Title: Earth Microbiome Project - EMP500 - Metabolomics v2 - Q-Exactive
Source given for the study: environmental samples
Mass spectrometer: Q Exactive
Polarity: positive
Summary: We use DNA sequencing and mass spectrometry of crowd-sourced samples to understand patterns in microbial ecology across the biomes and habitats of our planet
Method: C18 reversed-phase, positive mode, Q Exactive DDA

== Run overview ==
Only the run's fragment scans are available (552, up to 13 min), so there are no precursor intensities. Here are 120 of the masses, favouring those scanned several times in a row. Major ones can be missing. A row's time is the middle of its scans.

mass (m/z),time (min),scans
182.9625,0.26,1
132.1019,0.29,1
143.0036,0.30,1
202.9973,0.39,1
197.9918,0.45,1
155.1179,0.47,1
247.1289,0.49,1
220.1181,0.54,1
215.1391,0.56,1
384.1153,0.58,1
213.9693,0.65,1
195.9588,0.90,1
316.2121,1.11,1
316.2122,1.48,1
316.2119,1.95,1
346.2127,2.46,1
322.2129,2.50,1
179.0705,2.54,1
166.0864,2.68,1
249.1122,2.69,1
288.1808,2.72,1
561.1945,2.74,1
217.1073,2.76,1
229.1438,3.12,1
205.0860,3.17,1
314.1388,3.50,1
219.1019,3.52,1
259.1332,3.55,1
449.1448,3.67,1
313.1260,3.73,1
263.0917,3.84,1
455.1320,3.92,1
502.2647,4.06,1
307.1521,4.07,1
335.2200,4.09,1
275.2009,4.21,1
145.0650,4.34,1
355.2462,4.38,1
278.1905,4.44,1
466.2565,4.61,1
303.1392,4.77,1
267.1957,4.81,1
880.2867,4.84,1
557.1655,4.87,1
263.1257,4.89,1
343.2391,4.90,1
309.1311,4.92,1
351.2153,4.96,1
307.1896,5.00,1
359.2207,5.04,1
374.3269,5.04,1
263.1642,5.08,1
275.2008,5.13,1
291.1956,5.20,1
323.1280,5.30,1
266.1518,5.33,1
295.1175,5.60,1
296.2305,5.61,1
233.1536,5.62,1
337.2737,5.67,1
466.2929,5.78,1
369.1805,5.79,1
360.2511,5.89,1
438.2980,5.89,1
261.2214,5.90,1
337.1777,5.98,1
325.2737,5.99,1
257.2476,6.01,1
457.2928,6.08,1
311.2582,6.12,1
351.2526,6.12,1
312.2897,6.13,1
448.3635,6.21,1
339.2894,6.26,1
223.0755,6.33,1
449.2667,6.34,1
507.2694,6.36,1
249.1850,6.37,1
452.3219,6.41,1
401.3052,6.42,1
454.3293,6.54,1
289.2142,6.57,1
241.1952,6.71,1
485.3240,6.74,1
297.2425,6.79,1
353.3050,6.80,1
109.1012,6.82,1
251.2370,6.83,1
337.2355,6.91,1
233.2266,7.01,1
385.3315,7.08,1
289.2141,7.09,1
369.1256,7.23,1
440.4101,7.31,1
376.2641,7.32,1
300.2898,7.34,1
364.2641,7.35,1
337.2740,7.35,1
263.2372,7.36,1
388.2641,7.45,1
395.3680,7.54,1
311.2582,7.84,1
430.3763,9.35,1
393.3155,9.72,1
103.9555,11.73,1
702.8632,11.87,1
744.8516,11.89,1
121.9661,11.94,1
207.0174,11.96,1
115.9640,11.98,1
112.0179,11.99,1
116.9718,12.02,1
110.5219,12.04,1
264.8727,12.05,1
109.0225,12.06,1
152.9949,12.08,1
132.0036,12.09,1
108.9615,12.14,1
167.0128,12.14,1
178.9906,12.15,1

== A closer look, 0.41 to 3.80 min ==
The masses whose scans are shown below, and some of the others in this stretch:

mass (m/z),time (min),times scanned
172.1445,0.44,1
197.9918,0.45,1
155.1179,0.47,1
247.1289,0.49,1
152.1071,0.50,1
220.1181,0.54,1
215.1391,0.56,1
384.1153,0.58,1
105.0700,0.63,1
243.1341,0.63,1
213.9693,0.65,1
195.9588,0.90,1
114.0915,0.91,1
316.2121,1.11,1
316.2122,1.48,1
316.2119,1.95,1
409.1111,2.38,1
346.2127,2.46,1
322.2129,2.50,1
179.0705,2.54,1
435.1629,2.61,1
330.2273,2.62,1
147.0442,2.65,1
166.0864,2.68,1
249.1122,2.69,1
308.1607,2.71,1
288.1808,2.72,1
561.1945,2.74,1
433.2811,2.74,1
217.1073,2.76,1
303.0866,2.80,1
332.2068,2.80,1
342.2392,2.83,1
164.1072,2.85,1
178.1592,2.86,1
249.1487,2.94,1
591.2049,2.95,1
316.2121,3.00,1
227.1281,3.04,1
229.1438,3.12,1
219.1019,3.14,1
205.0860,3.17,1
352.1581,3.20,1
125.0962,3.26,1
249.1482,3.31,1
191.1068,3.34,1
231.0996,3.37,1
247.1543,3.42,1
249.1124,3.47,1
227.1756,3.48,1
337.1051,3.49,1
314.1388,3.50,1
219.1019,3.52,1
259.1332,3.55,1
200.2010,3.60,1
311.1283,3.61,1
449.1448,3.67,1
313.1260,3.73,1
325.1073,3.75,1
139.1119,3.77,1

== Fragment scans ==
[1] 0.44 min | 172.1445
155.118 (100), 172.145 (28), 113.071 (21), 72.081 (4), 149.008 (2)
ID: Ion C8H18N3O+, likely [M+H]+ of C8H17N3O; structure open. (p = 0.99).
Peak formulas, by exact mass: 113.071 = C5H9N2O+ (C3H9N lost); 155.118 = C8H15N2O+ (NH3 lost); 172.145 = C8H18N3O+ precursor

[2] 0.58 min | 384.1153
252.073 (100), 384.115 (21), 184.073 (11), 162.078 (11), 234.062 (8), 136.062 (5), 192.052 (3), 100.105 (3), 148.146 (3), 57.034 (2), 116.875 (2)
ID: Putatively S-N6-succinyladenosine (C14H17N5O8, [M+H]+): O=C(O)CC(Nc1ncnc2c1ncn2C1OC(CO)C(O)C1O)C(=O)O.
Peak formulas, by exact mass: 136.062 = C5H6N5+ protonated adenine; 162.078 = C7H8N5+; 192.052 = C7H6N5O2+; 234.062 = C9H8N5O3+; 252.073 = C9H10N5O4+ (*n1cnc2c(NC(CC(=O)O)C(=O)O)ncnc21); 384.115 = C14H18N5O8+ precursor

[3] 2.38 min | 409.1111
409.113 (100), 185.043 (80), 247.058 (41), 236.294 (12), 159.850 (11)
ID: Ion C17H22NaO10+, likely [M+Na]+ of C17H22O10; structure open. (p = 0.76).
Peak formulas, by exact mass: 185.043 = C6H10NaO5+; 247.058 = C11H12NaO5+; 409.113 = C17H22NaO10+ precursor

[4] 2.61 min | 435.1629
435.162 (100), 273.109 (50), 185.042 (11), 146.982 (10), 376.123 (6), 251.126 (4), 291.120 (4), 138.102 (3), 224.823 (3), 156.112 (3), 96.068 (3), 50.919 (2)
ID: Best ion formula, uncertain: C20H28NaO9+. (p = 0.86).
Peak formulas, by exact mass: 185.042 = C6H10NaO5+; 251.126 = C12H20NaO4+; 273.109 = C14H18NaO4+; 291.120 = C14H20NaO5+; 435.162 = C20H28NaO9+ precursor

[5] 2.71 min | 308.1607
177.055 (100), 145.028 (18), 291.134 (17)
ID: Ion C15H22N3O4+, likely [M+H]+ of C15H21N3O4; structure open. (p = 0.91).
Possible structures for C15H21N3O4 [M+H]+ (probability): COc1cc(C=CC(=O)NCCCCNC(N)=O)ccc1O (0.35); other (0.65)
Peak formulas, by exact mass: 145.028 = C9H5O2+; 177.055 = C10H9O3+; 291.134 = C15H19N2O4+ (NH3 lost)

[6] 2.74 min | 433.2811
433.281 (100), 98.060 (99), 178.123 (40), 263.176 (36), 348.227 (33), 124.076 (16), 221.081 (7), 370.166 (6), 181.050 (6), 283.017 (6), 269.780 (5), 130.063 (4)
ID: Tentatively O=C1CCCN1CCC(CC(CCN1CCCC1=O)N1CCCC1=O)N1CCCC1=O (C23H36N4O4, [M+H]+). (p = 0.70).
Possible structures for C23H36N4O4 [M+H]+ (probability): O=C1CCCN1CCC(CC(CCN1CCCC1=O)N1CCCC1=O)N1CCCC1=O (0.70); other (0.30)
Peak formulas, by exact mass: 98.060 = C5H8NO+; 124.076 = C7H10NO+; 178.123 = C11H16NO+; 221.081 = C12H13O4+; 263.176 = C15H23N2O2+; 433.281 = C23H37N4O4+ precursor

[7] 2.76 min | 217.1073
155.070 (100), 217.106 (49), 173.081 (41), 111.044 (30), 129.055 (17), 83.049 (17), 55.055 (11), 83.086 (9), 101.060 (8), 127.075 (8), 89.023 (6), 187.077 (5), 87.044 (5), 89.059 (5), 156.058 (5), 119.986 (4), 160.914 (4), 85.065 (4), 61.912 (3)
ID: Tentatively Lactone G (AA-DEG), O=C1CCCCC(=O)OCCOCCO1 (C10H16O5, [M+H]+). (p = 0.61).
Possible structures for C10H16O5 [M+H]+ (probability): Lactone G (AA-DEG), O=C1CCCCC(=O)OCCOCCO1 (0.61); other (0.39)
Peak formulas, by exact mass: 55.055 = C4H7+; 83.049 = C5H7O+; 83.086 = C6H11+; 87.044 = C4H7O2+; 89.023 = C3H5O3+; 89.059 = C4H9O2+; 101.060 = C5H9O2+; 111.044 = C6H7O2+; 127.075 = C7H11O2+ (C3H6O3 lost); 129.055 = C6H9O3+ (C4H8O2 lost); 155.070 = C8H11O3+ (C2H6O2 lost); 173.081 = C8H13O4+ (C2H4O lost); 217.106 = C10H17O5+ precursor

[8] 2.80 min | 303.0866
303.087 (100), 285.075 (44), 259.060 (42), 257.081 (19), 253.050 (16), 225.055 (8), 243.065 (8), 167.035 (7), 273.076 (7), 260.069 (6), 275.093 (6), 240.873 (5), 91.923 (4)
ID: Composition C16H15O6+; not identified further. (p = 1.00).
Peak formulas, by exact mass: 167.035 = C8H7O4+; 225.055 = C14H9O3+ (C2H6O3 lost); 243.065 = C14H11O4+ (C2H4O2 lost); 253.050 = C15H9O4+; 257.081 = C15H13O4+ (CH2O2 lost); 259.060 = C14H11O5+ (C2H4O lost); 260.069 = C14H12O5+•; 273.076 = C15H13O5+ (CH2O lost); 285.075 = C16H13O5+ (H2O lost); 303.087 = C16H15O6+ precursor

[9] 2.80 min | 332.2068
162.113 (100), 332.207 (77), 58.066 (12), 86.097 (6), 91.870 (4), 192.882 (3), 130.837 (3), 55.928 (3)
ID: Likely the lipid CAR 9:1;O2 (C16H29NO6, [M+H]+). A better scan would help confirm this. (p = 0.73).
Peak formulas, by exact mass: 58.066 = C3H8N+; 86.097 = C5H12N+; 162.113 = C7H16NO3+; 332.207 = C16H30NO6+ precursor

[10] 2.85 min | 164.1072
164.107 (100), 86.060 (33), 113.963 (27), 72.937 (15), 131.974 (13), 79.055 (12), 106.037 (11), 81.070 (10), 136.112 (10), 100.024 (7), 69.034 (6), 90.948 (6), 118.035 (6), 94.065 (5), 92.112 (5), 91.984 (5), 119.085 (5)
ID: Composition C10H14NO+; not identified further.

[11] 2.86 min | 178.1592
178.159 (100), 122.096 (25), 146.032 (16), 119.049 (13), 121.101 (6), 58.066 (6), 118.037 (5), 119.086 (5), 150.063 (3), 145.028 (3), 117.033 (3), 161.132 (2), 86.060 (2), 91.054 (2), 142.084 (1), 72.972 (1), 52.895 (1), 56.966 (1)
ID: Composition C12H20N+; not identified further. A better scan would help confirm this. (p = 0.98).
Peak formulas, by exact mass: 58.066 = C3H8N+; 91.054 = C7H7+ (C5H13N lost); 119.086 = C9H11+ (C3H9N lost); 121.101 = C9H13+ (C3H7N lost); 122.096 = C8H12N+ (C4H8 lost); 161.132 = C12H17+ (NH3 lost); 178.159 = C12H20N+ precursor

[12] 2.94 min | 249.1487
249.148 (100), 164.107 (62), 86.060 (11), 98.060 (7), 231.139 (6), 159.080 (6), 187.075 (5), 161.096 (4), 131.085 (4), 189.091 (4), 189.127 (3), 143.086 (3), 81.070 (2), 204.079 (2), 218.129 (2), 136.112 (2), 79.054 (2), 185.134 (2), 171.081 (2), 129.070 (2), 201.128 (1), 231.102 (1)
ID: Composition C15H21O3+; not identified further.

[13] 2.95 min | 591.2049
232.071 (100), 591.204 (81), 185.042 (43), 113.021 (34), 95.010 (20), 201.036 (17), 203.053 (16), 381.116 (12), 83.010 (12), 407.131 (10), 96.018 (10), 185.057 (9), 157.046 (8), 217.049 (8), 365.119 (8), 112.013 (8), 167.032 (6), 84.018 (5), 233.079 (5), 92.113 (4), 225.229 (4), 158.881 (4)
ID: Ion C27H36NaO13+, likely [M+Na]+ of C27H36O13; structure open. (p = 0.95).
Possible structures for C27H36O13 [M+Na]+ (probability): Citrusin B, COc1cc(C(O)C(CO)Oc2c(OC)cc(C=CCO)cc2OC)ccc1OC1OC(CO)C(O)C(O)C1O (0.06); COc1cc(C(O)C(COC2OC(CO)C(O)C(O)C2O)Oc2c(OC)cc(C=CCO)cc2OC)ccc1O (0.05); Guaiacylglycerol beta-sinapyl ether 7-O-glucoside, COc1cc(C(OC2OC(CO)C(O)C(O)C2O)C(CO)Oc2c(OC)cc(C=CCO)cc2OC)ccc1O (0.05); other (0.84)
Peak formulas, by exact mass: 83.010 = C2H4NaO2+; 95.010 = C3H4NaO2+; 113.021 = C3H6NaO3+; 157.046 = C5H10NaO4+; 167.032 = C6H8NaO4+; 185.042 = C6H10NaO5+; 185.057 = C10H10NaO2+; 201.036 = C6H10NaO6+; 203.053 = C6H12NaO6+; 232.071 = C11H13NaO4+•; 233.079 = C11H14NaO4+; 381.116 = C16H22NaO9+; 407.131 = C18H24NaO9+; 591.204 = C27H36NaO13+ precursor

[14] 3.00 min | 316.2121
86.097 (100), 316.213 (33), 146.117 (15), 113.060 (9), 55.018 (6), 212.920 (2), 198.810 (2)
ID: Ion C16H30NO5+, likely [M+H]+ of C16H29NO5; structure open. A better scan would help confirm this. (p = 0.84).
Possible structures for C16H29NO5 [M+H]+ (probability): CC(C)CC(NC(=O)CCCCCCCCC(=O)O)C(=O)O (in silico) (0.08); CCC(C)C(NC(=O)CCCCCCCCC(=O)O)C(=O)O (in silico) (0.04); other (0.88)
Peak formulas, by exact mass: 55.018 = C3H3O+; 86.097 = C5H12N+; 113.060 = C6H9O2+; 146.117 = C7H16NO2+; 316.213 = C16H30NO5+ precursor

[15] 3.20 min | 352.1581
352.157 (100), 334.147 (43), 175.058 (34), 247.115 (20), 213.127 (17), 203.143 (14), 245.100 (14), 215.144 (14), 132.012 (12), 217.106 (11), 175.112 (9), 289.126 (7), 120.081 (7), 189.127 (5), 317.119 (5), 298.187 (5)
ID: Best formula C18H25NO4S as [M+H]+; not identified further.
Peak formulas, by exact mass: 120.081 = C8H10N+; 132.012 = C4H6NO2S+; 175.058 = C11H11S+; 175.112 = C12H15O+; 203.143 = C14H19O+; 213.127 = C15H17O+; 215.144 = C15H19O+; 217.106 = C14H17S+; 245.100 = C15H17OS+; 247.115 = C15H19OS+; 289.126 = C17H21O2S+ (CH5NO2 lost); 334.147 = C18H24NO3S+ (H2O lost); 352.157 = C18H26NO4S+ precursor

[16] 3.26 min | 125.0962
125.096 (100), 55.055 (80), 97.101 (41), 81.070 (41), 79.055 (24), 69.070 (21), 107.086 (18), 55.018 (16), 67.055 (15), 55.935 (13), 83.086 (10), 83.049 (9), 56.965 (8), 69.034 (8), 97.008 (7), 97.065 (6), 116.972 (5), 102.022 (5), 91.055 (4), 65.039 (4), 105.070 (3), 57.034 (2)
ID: Ion C8H13O+, likely [M+H]+ of C8H12O; structure open. (p = 0.78).
Peak formulas, by exact mass: 55.018 = C3H3O+ (C5H10 lost); 55.055 = C4H7+ (C4H6O lost); 65.039 = C5H5+ (C3H8O lost); 67.055 = C5H7+ (C3H6O lost); 69.034 = C4H5O+ (C4H8 lost); 69.070 = C5H9+ (C3H4O lost); 79.055 = C6H7+ (C2H6O lost); 81.070 = C6H9+ (C2H4O lost); 83.049 = C5H7O+ (C3H6 lost); 83.086 = C6H11+ (C2H2O lost); 91.055 = C7H7+; 97.065 = C6H9O+ (C2H4 lost); 97.101 = C7H13+ (CO lost); 107.086 = C8H11+ (H2O lost); 125.096 = C8H13O+ precursor

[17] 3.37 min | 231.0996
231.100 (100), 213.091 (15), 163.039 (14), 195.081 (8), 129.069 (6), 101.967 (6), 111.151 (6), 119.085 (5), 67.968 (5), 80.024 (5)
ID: Composition C12H16NaO3+; not identified further. This ion alone may not settle the call.

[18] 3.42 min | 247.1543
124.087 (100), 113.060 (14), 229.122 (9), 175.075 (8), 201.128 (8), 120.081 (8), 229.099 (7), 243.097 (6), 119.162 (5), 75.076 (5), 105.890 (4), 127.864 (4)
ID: Best ion formula, uncertain: C12H23O5+. This ion alone may not settle the call.

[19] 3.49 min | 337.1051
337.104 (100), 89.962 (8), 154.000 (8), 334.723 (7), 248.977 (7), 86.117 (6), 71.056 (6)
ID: Best ion formula, uncertain: C18H18NaO5+. A better scan would help confirm this.

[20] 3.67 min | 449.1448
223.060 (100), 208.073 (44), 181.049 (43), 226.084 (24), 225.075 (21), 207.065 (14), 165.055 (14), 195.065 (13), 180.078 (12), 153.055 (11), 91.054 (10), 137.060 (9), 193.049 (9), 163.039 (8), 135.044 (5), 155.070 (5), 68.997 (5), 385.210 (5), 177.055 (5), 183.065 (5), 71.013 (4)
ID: Ion C22H25O10+, likely [M+H]+ of C22H24O10; structure open. (p = 0.93).
Possible structures for C22H24O10 [M+H]+ (probability): COc1cc(C(=O)C(CO)Oc2c(OC)cc(C=CC(=O)O)cc2OC)cc(OC)c1O (in silico) (0.12); other (0.88)
Peak formulas, by exact mass: 68.997 = C3HO2+; 91.054 = C7H7+; 135.044 = C8H7O2+; 137.060 = C8H9O2+; 153.055 = C8H9O3+; 155.070 = C8H11O3+; 163.039 = C9H7O3+; 165.055 = C9H9O3+; 177.055 = C10H9O3+; 180.078 = C10H12O3+•; 181.049 = C9H9O4+; 183.065 = C9H11O4+; 193.049 = C10H9O4+; 195.065 = C10H11O4+; 207.065 = C11H11O4+; 208.073 = C11H12O4+•; 223.060 = C11H11O5+; 225.075 = C11H13O5+; 226.084 = C11H14O5+•

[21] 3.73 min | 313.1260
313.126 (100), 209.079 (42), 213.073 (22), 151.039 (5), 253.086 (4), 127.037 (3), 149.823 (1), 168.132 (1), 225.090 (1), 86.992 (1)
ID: Tentatively COC(=O)CC(C)OC(=O)CC(C)OC(=O)CC(C)O (C13H22O7, [M+Na]+). (p = 0.60).
Possible structures for C13H22O7 [M+Na]+ (probability): COC(=O)CC(C)OC(=O)CC(C)OC(=O)CC(C)O (0.60); other (0.40)
Peak formulas, by exact mass: 127.037 = C4H8NaO3+; 151.039 = C8H7O3+; 209.079 = C9H14NaO4+; 213.073 = C8H14NaO5+; 313.126 = C13H22NaO7+ precursor

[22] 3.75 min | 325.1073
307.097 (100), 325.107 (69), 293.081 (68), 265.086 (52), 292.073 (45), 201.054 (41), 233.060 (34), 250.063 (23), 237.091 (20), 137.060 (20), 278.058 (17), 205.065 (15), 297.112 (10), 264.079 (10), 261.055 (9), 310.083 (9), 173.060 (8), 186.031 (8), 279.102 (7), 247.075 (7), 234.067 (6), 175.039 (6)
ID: Composition C19H17O5+; not identified further. (p = 1.00).
Peak formulas, by exact mass: 137.060 = C8H9O2+; 173.060 = C11H9O2+; 175.039 = C10H7O3+; 201.054 = C12H9O3+; 205.065 = C15H9O+; 233.060 = C16H9O2+ (C3H8O3 lost); 237.091 = C16H13O2+ (C3H4O3 lost); 247.075 = C17H11O2+ (C2H6O3 lost); 250.063 = C16H10O3+•; 261.055 = C17H9O3+; 264.079 = C17H12O3+•; 265.086 = C17H13O3+ (C2H4O2 lost); 278.058 = C17H10O4+•; 279.102 = C18H15O3+ (CH2O2 lost); 292.073 = C18H12O4+•; 293.081 = C18H13O4+ (CH4O lost); 297.112 = C18H17O4+ (CO lost); 307.097 = C19H15O4+ (H2O lost); 325.107 = C19H17O5+ precursor

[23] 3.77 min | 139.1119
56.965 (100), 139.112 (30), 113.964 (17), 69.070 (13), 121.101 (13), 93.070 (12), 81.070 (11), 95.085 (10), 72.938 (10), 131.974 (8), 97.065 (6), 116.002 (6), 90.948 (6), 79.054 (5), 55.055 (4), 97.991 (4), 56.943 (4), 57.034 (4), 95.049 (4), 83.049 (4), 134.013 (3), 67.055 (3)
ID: Composition C9H15O+; not identified further. Much of the strong signal is not assigned to this ion.

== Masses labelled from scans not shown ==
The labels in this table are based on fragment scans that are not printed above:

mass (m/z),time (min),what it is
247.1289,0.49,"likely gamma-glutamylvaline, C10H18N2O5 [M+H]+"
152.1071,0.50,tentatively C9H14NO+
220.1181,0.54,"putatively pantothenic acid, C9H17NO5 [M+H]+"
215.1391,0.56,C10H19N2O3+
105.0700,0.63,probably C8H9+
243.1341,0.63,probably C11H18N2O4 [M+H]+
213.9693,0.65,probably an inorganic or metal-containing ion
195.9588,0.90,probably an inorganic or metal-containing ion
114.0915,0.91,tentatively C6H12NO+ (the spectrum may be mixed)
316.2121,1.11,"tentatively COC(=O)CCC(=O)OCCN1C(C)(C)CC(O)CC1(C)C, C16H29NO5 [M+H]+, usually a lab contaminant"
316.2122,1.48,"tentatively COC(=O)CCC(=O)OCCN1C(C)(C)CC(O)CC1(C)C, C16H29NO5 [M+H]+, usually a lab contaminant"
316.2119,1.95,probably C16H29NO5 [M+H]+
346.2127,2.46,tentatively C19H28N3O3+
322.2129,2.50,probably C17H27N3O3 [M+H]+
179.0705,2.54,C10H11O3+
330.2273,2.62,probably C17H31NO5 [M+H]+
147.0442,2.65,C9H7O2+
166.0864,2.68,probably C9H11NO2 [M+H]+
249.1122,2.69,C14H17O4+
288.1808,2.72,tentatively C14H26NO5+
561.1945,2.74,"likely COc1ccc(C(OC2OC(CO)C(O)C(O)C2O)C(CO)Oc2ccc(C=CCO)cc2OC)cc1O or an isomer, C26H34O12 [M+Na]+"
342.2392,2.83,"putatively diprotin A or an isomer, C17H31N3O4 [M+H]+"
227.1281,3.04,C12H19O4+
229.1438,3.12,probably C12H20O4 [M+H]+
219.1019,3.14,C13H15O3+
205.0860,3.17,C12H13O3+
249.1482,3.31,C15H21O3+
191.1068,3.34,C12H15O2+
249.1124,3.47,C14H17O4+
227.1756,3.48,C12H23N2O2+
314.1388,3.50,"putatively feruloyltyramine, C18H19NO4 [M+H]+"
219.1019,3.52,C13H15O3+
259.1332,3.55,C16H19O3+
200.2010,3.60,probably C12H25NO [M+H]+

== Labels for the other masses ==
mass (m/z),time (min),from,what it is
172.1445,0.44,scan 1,probably C8H17N3O [M+H]+
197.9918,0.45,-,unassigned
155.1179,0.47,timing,probably [M+H-NH3]+ of the molecule that gives 172.1445 (C8H17N3O)
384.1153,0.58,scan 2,"putatively S-N6-succinyladenosine, C14H17N5O8 [M+H]+"
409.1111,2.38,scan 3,probably C17H22O10 [M+Na]+
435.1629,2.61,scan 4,tentatively C20H28NaO9+
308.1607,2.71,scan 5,probably C15H21N3O4 [M+H]+
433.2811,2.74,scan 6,"tentatively O=C1CCCN1CCC(CC(CCN1CCCC1=O)N1CCCC1=O)N1CCCC1=O, C23H36N4O4 [M+H]+, usually a lab contaminant"
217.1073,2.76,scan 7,"tentatively Lactone G (AA-DEG), C10H16O5 [M+H]+, usually a lab contaminant"
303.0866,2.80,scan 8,C16H15O6+
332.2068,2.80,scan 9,"likely CAR 9:1;O2, C16H29NO6 [M+H]+"
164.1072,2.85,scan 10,probably C10H14NO+
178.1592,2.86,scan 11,probably C12H20N+
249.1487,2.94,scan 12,probably C15H21O3+
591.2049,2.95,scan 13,probably C27H36O13 [M+Na]+
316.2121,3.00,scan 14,probably C16H29NO5 [M+H]+
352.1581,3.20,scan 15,probably C18H25NO4S [M+H]+
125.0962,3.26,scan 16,probably C8H12O [M+H]+
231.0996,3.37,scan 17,probably C12H16NaO3+
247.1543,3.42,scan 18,tentatively C12H23O5+
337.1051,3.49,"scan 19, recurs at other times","tentatively C18H18NaO5+ (perhaps background, or a peak's tail)"
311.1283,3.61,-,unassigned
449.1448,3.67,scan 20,probably C22H24O10 [M+H]+
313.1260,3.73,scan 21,"tentatively COC(=O)CC(C)OC(=O)CC(C)OC(=O)CC(C)O, C13H22O7 [M+Na]+"
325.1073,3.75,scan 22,C19H17O5+
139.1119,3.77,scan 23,probably C9H15O+ (the spectrum may be mixed)

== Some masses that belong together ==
- At 0.44 min, 2 masses probably come from one molecule, C8H17N3O: 172.1445 [M+H]+ and 155.1179 [M+H-NH3]+.